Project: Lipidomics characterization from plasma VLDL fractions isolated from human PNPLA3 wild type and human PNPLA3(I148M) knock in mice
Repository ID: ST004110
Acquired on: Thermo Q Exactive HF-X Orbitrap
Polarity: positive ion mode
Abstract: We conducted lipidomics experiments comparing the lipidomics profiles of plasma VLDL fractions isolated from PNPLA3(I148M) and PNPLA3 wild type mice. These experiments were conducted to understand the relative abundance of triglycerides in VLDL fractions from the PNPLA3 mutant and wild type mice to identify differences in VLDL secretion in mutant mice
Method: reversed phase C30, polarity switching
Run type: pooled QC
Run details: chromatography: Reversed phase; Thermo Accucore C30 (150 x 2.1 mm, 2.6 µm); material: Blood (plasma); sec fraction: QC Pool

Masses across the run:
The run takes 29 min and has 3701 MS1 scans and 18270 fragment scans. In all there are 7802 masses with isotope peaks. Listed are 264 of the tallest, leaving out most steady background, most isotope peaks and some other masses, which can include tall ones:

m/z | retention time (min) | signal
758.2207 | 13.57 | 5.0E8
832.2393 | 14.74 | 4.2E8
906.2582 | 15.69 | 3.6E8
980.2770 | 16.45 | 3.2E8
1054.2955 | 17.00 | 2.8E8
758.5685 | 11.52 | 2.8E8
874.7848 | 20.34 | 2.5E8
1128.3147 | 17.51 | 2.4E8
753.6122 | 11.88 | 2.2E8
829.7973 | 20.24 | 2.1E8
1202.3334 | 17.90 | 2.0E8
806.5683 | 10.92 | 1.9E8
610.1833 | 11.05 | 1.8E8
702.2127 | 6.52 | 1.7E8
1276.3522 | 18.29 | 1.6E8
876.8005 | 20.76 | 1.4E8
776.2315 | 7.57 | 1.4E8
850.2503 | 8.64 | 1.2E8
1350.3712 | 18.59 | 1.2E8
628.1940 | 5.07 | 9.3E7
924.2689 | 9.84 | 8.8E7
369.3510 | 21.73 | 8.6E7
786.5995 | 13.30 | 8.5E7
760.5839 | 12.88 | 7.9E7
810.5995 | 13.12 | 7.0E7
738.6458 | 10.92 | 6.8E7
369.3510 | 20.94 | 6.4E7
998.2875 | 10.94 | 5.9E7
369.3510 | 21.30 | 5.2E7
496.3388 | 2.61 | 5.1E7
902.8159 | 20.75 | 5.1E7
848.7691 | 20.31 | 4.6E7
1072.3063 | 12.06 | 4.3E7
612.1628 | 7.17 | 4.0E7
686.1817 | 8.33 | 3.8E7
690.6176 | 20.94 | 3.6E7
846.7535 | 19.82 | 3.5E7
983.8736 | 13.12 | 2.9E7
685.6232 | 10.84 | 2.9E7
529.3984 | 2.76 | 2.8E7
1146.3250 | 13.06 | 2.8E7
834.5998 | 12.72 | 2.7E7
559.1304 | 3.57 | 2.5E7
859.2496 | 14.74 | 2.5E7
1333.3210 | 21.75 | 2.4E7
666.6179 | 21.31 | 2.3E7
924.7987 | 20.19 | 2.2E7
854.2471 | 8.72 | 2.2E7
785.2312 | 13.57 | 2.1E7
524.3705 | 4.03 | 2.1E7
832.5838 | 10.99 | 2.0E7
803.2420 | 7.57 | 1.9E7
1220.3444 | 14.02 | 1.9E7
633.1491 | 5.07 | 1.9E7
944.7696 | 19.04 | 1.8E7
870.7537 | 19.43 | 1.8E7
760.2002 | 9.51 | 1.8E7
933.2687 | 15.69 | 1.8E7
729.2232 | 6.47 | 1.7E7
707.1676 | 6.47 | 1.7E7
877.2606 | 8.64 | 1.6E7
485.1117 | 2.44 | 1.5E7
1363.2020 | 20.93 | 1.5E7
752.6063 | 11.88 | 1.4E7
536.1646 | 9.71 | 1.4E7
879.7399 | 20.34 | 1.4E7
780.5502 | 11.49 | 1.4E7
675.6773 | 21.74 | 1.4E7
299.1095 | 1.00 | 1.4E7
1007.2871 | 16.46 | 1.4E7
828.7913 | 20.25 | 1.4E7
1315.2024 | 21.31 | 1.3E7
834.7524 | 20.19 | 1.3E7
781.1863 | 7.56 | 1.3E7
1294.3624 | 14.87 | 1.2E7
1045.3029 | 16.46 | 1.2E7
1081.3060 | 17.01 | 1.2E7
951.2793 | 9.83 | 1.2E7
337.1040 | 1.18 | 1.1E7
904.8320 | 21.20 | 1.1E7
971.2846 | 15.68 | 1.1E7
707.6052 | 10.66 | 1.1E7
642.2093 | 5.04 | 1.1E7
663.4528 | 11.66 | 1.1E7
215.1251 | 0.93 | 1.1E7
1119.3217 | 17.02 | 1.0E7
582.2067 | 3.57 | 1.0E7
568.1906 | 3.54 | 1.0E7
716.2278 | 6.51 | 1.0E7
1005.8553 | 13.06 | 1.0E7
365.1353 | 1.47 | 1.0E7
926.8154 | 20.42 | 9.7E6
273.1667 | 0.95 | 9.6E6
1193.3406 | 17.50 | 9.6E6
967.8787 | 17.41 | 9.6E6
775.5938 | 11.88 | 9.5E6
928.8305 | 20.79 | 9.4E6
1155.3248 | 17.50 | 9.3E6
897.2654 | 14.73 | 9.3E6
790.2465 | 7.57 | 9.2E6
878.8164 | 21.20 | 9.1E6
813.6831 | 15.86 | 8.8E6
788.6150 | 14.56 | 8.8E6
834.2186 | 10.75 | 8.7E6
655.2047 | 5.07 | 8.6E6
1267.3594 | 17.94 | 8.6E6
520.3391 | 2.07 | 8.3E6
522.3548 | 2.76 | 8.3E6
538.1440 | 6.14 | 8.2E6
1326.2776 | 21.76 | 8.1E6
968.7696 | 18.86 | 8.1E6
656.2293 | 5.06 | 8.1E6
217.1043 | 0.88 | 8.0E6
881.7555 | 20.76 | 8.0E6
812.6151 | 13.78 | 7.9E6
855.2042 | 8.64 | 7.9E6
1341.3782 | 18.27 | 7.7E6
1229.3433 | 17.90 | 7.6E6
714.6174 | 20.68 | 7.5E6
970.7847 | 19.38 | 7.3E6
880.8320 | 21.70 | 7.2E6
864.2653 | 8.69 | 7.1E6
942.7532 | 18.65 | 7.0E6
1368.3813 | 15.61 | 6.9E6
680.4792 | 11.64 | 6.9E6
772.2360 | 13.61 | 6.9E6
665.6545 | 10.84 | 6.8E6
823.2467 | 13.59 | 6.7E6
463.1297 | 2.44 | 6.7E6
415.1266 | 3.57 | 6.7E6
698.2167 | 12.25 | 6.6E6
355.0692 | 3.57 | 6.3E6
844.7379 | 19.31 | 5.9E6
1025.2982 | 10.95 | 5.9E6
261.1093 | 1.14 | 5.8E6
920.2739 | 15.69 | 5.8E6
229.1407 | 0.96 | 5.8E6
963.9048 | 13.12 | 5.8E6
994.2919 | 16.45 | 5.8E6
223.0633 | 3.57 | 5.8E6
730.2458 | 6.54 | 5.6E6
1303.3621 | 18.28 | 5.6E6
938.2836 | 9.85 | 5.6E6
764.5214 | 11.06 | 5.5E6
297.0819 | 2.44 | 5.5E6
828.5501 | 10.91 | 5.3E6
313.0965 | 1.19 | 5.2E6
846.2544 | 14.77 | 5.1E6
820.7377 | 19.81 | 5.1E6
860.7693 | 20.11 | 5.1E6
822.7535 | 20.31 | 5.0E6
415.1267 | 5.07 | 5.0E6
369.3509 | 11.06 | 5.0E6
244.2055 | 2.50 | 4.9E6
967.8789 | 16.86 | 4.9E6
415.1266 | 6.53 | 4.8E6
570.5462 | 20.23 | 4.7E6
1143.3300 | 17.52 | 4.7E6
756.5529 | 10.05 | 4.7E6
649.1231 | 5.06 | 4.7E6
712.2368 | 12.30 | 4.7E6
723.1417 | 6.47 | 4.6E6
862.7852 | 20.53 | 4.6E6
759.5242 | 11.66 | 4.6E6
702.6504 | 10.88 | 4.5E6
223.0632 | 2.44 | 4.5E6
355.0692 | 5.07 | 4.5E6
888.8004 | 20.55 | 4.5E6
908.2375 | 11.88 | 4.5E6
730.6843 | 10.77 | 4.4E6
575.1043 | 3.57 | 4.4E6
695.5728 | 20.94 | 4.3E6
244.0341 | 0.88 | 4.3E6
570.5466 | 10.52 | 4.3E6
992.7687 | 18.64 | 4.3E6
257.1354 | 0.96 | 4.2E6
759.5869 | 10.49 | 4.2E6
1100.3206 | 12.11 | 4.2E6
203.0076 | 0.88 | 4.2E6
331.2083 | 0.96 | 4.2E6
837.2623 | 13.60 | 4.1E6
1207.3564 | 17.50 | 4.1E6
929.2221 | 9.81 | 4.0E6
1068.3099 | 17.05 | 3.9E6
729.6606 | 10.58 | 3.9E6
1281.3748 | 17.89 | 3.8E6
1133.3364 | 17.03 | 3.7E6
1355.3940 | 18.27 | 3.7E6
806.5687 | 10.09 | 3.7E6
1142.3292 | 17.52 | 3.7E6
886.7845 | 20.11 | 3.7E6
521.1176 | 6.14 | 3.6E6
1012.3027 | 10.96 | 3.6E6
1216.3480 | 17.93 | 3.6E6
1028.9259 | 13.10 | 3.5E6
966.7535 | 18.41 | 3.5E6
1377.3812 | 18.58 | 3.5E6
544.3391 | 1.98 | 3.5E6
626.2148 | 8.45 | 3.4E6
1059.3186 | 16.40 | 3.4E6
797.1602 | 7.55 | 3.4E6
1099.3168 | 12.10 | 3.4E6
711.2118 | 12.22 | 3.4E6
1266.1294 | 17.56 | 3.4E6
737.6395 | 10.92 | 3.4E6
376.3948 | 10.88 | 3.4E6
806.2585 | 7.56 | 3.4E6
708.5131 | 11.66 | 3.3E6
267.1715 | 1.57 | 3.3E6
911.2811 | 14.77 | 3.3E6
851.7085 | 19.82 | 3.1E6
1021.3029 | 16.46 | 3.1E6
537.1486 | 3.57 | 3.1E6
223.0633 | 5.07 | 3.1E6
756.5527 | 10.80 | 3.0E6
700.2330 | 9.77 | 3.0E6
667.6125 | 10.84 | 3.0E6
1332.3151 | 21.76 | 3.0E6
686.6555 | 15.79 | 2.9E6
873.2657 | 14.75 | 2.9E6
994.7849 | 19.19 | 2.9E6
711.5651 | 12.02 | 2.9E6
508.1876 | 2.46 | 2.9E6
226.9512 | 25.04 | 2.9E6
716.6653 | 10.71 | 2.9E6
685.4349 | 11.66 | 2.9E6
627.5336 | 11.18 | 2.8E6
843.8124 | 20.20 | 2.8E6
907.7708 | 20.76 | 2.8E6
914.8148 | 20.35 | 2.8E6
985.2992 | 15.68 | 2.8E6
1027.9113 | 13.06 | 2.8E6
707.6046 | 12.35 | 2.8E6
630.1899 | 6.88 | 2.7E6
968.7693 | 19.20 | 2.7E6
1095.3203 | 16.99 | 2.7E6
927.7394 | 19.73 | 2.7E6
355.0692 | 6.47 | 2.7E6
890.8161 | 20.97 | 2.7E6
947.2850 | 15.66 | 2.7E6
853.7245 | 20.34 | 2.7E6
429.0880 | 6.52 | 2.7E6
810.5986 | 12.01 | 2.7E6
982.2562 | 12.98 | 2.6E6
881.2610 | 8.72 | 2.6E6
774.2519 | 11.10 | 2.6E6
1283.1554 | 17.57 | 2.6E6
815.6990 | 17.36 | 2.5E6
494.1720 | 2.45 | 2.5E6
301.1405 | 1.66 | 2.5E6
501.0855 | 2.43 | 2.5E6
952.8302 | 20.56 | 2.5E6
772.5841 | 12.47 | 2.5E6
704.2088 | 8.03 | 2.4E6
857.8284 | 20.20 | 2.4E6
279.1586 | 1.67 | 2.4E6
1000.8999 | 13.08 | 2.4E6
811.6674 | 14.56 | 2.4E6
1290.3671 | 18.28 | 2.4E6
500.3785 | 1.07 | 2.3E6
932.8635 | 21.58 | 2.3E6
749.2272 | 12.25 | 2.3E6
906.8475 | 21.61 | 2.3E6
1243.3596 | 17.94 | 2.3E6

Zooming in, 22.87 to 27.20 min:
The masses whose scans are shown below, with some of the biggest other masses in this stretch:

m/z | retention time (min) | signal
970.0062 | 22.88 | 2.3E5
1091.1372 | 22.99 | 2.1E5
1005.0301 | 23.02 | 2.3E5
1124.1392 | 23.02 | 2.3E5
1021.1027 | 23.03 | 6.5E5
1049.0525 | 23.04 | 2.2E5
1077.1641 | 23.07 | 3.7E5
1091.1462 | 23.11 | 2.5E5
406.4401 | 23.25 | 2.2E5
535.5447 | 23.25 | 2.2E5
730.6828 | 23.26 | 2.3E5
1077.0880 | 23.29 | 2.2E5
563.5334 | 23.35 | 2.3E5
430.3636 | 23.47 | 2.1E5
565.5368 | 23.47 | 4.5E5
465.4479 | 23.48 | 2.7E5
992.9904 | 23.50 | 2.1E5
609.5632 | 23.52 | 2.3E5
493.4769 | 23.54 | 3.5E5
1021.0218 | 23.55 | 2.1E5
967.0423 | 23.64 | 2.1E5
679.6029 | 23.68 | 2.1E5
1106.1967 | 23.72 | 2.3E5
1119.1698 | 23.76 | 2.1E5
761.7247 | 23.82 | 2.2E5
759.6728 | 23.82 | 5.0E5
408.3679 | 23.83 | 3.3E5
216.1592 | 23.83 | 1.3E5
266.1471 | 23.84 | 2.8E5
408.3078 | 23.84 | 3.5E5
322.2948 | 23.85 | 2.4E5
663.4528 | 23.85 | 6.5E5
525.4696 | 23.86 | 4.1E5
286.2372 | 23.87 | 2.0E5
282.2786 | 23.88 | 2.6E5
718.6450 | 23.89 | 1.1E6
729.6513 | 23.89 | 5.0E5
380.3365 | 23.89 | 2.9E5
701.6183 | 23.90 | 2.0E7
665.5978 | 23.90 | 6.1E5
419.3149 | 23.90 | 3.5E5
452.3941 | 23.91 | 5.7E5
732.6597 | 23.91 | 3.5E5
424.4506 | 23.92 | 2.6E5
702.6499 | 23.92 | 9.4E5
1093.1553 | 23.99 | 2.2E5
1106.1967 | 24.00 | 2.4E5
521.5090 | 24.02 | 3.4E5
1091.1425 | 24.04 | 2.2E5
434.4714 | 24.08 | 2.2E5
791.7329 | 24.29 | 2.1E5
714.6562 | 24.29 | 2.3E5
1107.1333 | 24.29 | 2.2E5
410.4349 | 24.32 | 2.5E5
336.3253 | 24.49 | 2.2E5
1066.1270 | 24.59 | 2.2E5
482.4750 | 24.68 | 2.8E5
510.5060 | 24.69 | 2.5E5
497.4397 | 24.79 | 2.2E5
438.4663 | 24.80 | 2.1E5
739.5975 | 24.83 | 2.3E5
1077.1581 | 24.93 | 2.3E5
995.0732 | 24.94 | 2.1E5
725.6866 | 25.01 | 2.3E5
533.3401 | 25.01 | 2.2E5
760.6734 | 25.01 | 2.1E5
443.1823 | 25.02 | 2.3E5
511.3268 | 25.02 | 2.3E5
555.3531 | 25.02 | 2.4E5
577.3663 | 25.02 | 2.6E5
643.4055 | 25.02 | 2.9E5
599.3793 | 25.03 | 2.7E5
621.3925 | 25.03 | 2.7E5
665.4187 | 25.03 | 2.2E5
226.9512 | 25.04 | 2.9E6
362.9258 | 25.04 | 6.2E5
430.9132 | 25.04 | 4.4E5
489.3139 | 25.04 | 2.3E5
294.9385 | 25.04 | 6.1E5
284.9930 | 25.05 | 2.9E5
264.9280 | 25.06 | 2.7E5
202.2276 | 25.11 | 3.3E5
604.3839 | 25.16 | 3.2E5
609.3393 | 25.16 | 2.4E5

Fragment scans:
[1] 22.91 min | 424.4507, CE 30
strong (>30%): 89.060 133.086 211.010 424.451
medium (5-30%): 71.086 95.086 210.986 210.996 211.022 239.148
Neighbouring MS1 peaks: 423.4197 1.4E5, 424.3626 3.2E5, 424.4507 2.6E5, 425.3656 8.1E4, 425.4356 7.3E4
Tentative composition C28H58NO+. The call may need more than this one scan. Much of the strong signal is not assigned to this ion. The spectrum may be mixed.

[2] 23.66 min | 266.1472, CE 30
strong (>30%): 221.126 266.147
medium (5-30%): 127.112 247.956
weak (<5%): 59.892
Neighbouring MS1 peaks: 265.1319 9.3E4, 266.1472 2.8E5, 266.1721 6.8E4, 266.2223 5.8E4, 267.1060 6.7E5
Tentative composition C11H21N3NaO3+. (p = 0.67). Class: Carboxylic acids and derivatives.
Peak assignments:
- m/z 266.147 precursor
- m/z 221.126 C10H18N2NaO2+ loss of CH3NO
- m/z 127.112 C8H15O+ loss of C3H6N3NaO2

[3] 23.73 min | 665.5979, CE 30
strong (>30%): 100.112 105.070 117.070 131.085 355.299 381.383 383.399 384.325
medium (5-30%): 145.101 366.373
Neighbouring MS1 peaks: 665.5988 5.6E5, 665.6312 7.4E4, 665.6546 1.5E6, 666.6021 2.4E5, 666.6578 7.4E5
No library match. Formula: undetermined. Low-mass fragments fit 145.101 C11H13+, 131.085 C10H11+, 117.070 C9H9+, 105.070 C8H9+, 100.112 C6H14N+. The spectrum may be mixed.

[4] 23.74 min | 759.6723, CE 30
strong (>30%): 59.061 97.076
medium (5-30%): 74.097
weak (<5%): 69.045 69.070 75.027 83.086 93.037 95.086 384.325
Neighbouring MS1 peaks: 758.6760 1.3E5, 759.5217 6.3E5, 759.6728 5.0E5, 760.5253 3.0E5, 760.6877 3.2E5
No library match. Formula: undetermined. Low-mass fragments fit 97.076 C5H9N2+, 74.097 C4H12N+. The spectrum may be mixed.

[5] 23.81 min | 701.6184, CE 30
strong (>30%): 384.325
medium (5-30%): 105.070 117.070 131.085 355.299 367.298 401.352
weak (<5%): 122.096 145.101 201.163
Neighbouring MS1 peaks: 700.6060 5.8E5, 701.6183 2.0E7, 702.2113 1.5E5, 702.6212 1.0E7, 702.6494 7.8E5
Tentative composition C44H81N2O4+. (p = 0.67). Class: Fatty Acyls.
Candidates for C44H80N2O4 [M+H]+, with the chance of each:
- CCCCCCC(O)CCCCCCCCCCC(=O)NCc1cccc(CNC(=O)CCCCCCCCCCC(O)CCCCCC)c1 (51%)
- other (49%)
Peak assignments:
- m/z 145.101 C11H13+
- m/z 131.085 C10H11+
- m/z 117.070 C9H9+
- m/z 105.070 C8H9+

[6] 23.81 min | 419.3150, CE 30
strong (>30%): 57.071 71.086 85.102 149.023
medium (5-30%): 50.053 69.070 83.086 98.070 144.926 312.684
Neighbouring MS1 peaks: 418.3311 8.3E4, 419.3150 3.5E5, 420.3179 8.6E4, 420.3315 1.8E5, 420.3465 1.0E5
C26H43O4+; most likely C26H42O4 as [M+H]+. No structure assigned. (p = 0.94). Class: Benzene and substituted derivatives.
Peak assignments:
- m/z 149.023 C8H5O3+
- m/z 85.102 C6H13+
- m/z 83.086 C6H11+
- m/z 71.086 C5H11+
- m/z 69.070 C5H9+
- m/z 57.071 C4H9+

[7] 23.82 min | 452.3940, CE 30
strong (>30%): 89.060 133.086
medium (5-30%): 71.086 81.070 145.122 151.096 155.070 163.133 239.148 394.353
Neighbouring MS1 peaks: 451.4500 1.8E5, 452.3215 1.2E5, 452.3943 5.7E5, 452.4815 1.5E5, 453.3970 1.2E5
[M+NH4]+ of C24H50O6; a weak lead is CCCCCCCCCCCCCCOCCOCCOCCOCCOCCO or something close to it. (p = 0.52). Class: Organooxygen compounds.
Candidates for C24H50O6 [M+NH4]+, with the chance of each:
- CCCCCCCCCCCCCCOCCOCCOCCOCCOCCO (42%)
- other (58%)
Peak assignments:
- m/z 239.148 C10H23O6+
- m/z 163.133 C8H19O3+
- m/z 155.070 C8H11O3+
- m/z 151.096 C6H15O4+
- m/z 145.122 C8H17O2+
- m/z 81.070 C6H9+
- m/z 71.086 C5H11+

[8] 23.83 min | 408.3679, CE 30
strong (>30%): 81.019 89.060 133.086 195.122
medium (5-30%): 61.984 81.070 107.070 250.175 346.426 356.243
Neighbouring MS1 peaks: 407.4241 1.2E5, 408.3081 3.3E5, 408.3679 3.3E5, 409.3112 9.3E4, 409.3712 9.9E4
Tentative composition C22H50NO5+. The call may need more than this one scan. (p = 0.70) The spectrum may be mixed.
Candidates for C22H46O5 [M+NH4]+, with the chance of each:
- 2-[2-[2-(2-tetradecoxyethoxy)ethoxy]ethoxy]ethanol, CCCCCCCCCCCCCCOCCOCCOCCOCCO (19%)
- other (81%)
Peak assignments:
- m/z 195.122 C8H19O5+
- m/z 107.070 C4H11O3+
- m/z 81.070 C6H9+

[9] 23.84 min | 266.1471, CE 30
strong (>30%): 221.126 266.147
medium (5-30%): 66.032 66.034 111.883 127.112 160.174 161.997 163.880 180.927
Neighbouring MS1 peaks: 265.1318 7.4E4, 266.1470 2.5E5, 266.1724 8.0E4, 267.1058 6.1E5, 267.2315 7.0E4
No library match. Formula: undetermined. Precursor loses CH3NO to 221.126. Low-mass fragments fit 127.112 C8H15O+, 66.034 C4H4N+.

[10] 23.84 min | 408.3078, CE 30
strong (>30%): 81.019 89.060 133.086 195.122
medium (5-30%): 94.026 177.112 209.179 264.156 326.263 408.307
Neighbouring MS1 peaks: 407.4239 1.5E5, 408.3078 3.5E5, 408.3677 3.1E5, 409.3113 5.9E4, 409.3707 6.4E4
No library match. Formula: undetermined. Low-mass fragments fit 133.086 C6H13O3+, 89.060 C4H9O2+.

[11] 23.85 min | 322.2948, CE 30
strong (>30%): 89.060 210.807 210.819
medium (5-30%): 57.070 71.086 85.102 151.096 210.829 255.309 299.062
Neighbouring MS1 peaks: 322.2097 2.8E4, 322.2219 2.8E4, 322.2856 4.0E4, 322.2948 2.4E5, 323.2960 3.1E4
Tentative composition C17H40NO4+. Much of the strong signal is not assigned to this ion.

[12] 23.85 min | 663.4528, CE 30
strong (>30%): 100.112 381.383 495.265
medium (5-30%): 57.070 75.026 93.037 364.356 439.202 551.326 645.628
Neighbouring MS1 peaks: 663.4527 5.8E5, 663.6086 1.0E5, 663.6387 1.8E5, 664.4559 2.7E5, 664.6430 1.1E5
C42H64O4P+; most likely C42H63O4P as [M+H]+. No structure assigned.

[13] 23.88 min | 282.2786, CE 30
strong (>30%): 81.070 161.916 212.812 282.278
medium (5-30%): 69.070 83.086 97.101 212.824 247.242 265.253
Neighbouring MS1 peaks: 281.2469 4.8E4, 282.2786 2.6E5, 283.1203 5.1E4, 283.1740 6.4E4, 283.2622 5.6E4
Tentative composition C18H36NO+. (p = 0.65).
Peak assignments:
- m/z 282.278 precursor
- m/z 265.253 C18H33O+ loss of NH3
- m/z 247.242 C18H31+ loss of H2O + NH3
- m/z 97.101 C7H13+ loss of C11H23NO
- m/z 83.086 C6H11+ loss of C12H25NO
- m/z 81.070 C6H9+
- m/z 69.070 C5H9+

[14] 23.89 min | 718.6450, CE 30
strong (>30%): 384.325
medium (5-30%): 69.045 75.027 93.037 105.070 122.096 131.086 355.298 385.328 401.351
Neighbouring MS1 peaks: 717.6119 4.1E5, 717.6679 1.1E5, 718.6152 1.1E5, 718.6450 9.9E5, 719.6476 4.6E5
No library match. Candidate ion formulas, none certain: C44H84N3O4+, score 0.50. Assuming C44H84N3O4+: assigned ions: 131.086 C10H11+, 122.096 C8H12N+, 105.070 C8H9+, 69.045 C3H5N2+.

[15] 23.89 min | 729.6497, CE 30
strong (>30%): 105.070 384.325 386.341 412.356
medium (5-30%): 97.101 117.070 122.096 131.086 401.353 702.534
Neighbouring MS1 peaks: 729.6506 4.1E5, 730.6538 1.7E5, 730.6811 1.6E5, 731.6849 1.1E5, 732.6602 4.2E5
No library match. Candidate ion formulas, none certain: C46H85N2O4+, score 0.75. Assuming C46H85N2O4+: peaks explained: 401.353 C26H45N2O+, 386.341 C26H44NO+, 131.086 C10H11+, 122.096 C8H12N+, 117.070 C9H9+, 105.070 C8H9+, 97.101 C7H13+.

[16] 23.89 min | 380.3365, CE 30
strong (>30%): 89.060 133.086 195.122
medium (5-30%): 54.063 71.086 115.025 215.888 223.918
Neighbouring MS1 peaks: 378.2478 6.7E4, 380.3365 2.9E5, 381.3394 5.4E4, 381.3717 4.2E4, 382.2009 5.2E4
Likely 3,6,9,12-Tetraoxatetracosan-1-ol, CCCCCCCCCCCCOCCOCCOCCOCCO or a close isomer (C20H42O5, [M+NH4]+). (p = 0.80).
Candidates for C20H42O5 [M+NH4]+, with the chance of each:
- 3,6,9,12-Tetraoxatetracosan-1-ol, CCCCCCCCCCCCOCCOCCOCCOCCO (33%)
- 2-[2-[2-(2-dodecan-2-yloxyethoxy)ethoxy]ethoxy]ethanol, CCCCCCCCCCC(C)OCCOCCOCCOCCO (9%)
- 2-[2-[2-(2-dodecan-3-yloxyethoxy)ethoxy]ethoxy]ethanol, CCCCCCCCCC(CC)OCCOCCOCCOCCO (6%)
- other (52%)
Peak assignments:
- m/z 195.122 C8H19O5+ loss of C12H27N
- m/z 71.086 C5H11+

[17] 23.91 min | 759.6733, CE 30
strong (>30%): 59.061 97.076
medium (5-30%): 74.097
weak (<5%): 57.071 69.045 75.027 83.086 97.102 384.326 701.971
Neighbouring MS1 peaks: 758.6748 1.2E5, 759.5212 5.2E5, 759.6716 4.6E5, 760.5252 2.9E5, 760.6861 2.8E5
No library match. Formula: undetermined. Low-mass fragments fit 97.076 C5H9N2+, 74.097 C4H12N+. The spectrum may be mixed.

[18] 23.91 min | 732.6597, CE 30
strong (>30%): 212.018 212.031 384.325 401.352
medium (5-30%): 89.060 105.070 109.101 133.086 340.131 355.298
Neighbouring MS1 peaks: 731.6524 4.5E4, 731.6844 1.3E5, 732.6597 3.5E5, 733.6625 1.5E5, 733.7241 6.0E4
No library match. Formula: undetermined. Low-mass fragments fit 133.086 C6H13O3+, 109.101 C8H13+, 105.070 C8H9+, 89.060 C4H9O2+.

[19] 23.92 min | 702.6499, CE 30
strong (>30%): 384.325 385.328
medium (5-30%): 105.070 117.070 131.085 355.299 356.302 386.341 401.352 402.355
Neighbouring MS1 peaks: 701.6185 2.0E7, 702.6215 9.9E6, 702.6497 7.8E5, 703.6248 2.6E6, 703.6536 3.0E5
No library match. Formula: undetermined. Low-mass fragments fit 131.085 C10H11+, 117.070 C9H9+, 105.070 C8H9+. The spectrum may be mixed.

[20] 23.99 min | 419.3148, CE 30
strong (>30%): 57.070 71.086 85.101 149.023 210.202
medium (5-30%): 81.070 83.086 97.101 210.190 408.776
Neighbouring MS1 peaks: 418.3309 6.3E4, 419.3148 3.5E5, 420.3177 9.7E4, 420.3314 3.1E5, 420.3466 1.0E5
The ion is C26H43O4+. (p = 0.98).
Peak assignments:
- m/z 149.023 C8H5O3+
- m/z 97.101 C7H13+
- m/z 85.101 C6H13+
- m/z 83.086 C6H11+
- m/z 81.070 C6H9+
- m/z 71.086 C5H11+
- m/z 57.070 C4H9+

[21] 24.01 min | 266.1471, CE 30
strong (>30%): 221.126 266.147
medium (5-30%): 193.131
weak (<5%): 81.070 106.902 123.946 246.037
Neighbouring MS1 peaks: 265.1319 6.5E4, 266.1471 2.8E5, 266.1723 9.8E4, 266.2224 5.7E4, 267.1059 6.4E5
Tentative composition C11H21N3NaO3+. (p = 0.65).
Peak assignments:
- m/z 266.147 precursor
- m/z 221.126 C10H18N2NaO2+ loss of CH3NO
- m/z 193.131 C9H18N2NaO+ loss of C2H3NO2
- m/z 81.070 C6H9+ loss of C5H12N3NaO3

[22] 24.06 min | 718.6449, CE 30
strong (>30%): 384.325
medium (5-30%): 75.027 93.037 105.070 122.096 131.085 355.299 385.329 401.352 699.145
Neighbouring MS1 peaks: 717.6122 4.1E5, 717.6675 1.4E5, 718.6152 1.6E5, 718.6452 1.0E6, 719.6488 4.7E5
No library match. Candidate ion formulas, none certain: C44H84N3O4+, score 0.53. Assuming C44H84N3O4+: peaks explained: 401.352 C26H45N2O+, 355.299 C25H39O+, 131.085 C10H11+, 122.096 C8H12N+, 105.070 C8H9+.

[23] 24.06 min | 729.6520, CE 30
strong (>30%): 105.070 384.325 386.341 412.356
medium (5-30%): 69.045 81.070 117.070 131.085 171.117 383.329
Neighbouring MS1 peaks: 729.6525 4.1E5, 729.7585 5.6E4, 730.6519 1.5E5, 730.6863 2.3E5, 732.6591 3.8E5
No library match. Formula: undetermined. Low-mass fragments fit 171.117 C13H15+, 131.085 C10H11+, 117.070 C9H9+, 105.070 C8H9+, 81.070 C6H9+, 69.045 C3H5N2+.

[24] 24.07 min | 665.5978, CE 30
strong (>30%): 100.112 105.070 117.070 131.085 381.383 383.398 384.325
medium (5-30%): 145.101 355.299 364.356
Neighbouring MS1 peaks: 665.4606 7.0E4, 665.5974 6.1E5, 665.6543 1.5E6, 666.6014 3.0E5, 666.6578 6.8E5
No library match. Formula: undetermined. Low-mass fragments fit 145.101 C11H13+, 131.085 C10H11+, 117.070 C9H9+, 105.070 C8H9+, 100.112 C6H14N+. The spectrum may be mixed.

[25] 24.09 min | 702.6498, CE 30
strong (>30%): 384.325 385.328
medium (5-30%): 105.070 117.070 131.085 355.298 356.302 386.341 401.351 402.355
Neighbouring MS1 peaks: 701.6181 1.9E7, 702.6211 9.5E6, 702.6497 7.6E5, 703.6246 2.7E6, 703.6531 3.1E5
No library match. Formula: undetermined. Low-mass fragments fit 131.085 C10H11+, 117.070 C9H9+, 105.070 C8H9+. The spectrum may be mixed.

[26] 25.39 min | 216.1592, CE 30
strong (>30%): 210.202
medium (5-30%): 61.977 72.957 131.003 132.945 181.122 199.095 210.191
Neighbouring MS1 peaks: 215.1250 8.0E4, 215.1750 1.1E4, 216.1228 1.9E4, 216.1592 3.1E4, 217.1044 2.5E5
Tentative composition C11H22NO3+. Much of the strong signal is not assigned to this ion. The spectrum may be mixed.

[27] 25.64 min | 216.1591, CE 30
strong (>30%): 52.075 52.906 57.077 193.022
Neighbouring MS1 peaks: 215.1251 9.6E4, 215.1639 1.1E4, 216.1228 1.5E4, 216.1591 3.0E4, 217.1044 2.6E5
Tentative composition C11H22NO3+. Much of the strong signal is not assigned to this ion. The spectrum may be mixed.

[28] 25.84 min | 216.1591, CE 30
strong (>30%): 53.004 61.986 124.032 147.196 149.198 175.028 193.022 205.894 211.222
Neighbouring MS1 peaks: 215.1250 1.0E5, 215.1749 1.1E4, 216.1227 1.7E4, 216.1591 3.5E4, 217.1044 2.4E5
Tentative composition C11H22NO3+. Much of the strong signal is not assigned to this ion. The spectrum may be mixed.

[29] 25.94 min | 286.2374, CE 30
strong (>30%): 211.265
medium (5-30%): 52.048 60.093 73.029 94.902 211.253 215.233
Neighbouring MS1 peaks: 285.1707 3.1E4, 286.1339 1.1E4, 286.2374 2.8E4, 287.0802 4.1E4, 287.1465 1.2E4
Tentative composition C16H32NO3+. Much of the strong signal is not assigned to this ion. The spectrum may be mixed.

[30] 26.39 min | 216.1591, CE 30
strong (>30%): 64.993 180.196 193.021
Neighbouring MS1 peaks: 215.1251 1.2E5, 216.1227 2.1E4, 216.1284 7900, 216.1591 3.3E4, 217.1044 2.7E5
Tentative composition C11H22NO3+. Much of the strong signal is not assigned to this ion. The spectrum may be mixed.

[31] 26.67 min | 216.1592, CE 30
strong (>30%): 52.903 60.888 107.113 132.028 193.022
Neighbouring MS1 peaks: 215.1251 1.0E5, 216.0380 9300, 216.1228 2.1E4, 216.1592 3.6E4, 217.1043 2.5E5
Tentative composition C11H22NO3+. Much of the strong signal is not assigned to this ion. The spectrum may be mixed.

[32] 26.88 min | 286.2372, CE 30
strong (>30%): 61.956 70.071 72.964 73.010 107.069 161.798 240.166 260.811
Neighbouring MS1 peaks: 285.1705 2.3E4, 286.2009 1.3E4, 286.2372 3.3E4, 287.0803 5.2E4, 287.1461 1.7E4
Tentative composition C16H32NO3+. Much of the strong signal is not assigned to this ion. The spectrum may be mixed.

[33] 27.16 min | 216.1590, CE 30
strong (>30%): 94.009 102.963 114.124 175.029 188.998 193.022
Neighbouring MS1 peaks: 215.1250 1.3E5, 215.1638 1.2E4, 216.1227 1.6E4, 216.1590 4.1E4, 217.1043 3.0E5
Tentative composition C11H22NO3+. Much of the strong signal is not assigned to this ion. The spectrum may be mixed.

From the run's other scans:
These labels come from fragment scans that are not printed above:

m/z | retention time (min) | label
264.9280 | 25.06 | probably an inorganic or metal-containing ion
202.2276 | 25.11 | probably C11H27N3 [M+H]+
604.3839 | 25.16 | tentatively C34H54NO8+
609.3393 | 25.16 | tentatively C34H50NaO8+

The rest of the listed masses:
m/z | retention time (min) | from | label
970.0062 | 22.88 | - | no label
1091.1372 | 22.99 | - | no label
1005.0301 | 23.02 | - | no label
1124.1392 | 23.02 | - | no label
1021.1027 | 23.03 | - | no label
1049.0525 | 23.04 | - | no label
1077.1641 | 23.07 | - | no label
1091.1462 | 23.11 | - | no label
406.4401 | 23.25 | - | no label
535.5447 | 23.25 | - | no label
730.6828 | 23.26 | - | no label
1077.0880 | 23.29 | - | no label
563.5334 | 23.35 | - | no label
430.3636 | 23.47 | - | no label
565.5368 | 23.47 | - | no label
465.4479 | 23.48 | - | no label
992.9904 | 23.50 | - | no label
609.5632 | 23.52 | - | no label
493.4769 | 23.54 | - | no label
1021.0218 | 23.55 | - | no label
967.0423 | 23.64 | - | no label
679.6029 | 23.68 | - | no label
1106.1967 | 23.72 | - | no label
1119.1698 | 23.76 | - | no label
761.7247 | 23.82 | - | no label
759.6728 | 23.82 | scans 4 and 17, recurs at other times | no label (perhaps background, or a peak's tail)
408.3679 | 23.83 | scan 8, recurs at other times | tentatively C22H50NO5+ (the spectrum may be mixed) (perhaps background, or a peak's tail)
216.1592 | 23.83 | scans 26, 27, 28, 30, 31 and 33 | tentatively C11H22NO3+ (the spectrum may be mixed)
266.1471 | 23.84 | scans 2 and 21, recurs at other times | tentatively C11H21N3NaO3+ (perhaps background, or a peak's tail)
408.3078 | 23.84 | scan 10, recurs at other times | no label (perhaps background, or a peak's tail)
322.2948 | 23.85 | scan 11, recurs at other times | tentatively C17H40NO4+ (the spectrum may be mixed) (perhaps background, or a peak's tail)
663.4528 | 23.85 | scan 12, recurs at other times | probably C42H63O4P [M+H]+ (perhaps background, or a peak's tail)
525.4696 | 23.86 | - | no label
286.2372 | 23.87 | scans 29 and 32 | tentatively C16H32NO3+ (the spectrum may be mixed)
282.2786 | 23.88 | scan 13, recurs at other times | tentatively C18H36NO+ (perhaps background, or a peak's tail)
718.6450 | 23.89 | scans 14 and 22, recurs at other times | no label (perhaps background, or a peak's tail)
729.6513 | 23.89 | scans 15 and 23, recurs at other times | no label (perhaps background, or a peak's tail)
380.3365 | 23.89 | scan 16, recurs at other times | likely 3,6,9,12-Tetraoxatetracosan-1-ol or an isomer, C20H42O5 [M+NH4]+, usually a lab contaminant (perhaps background, or a peak's tail)
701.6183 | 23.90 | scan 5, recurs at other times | tentatively C44H81N2O4+ (perhaps background, or a peak's tail)
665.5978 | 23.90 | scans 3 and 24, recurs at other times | no label (perhaps background, or a peak's tail)
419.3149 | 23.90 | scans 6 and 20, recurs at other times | probably C26H42O4 [M+H]+ (perhaps background, or a peak's tail)
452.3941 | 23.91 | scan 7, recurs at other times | tentatively CCCCCCCCCCCCCCOCCOCCOCCOCCOCCO or an isomer, C24H50O6 [M+NH4]+, usually a lab contaminant (perhaps background, or a peak's tail)
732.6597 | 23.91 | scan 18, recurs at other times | no label (perhaps background, or a peak's tail)
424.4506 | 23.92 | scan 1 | tentatively C28H58NO+ (the spectrum may be mixed)
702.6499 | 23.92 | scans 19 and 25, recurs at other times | no label (perhaps background, or a peak's tail)
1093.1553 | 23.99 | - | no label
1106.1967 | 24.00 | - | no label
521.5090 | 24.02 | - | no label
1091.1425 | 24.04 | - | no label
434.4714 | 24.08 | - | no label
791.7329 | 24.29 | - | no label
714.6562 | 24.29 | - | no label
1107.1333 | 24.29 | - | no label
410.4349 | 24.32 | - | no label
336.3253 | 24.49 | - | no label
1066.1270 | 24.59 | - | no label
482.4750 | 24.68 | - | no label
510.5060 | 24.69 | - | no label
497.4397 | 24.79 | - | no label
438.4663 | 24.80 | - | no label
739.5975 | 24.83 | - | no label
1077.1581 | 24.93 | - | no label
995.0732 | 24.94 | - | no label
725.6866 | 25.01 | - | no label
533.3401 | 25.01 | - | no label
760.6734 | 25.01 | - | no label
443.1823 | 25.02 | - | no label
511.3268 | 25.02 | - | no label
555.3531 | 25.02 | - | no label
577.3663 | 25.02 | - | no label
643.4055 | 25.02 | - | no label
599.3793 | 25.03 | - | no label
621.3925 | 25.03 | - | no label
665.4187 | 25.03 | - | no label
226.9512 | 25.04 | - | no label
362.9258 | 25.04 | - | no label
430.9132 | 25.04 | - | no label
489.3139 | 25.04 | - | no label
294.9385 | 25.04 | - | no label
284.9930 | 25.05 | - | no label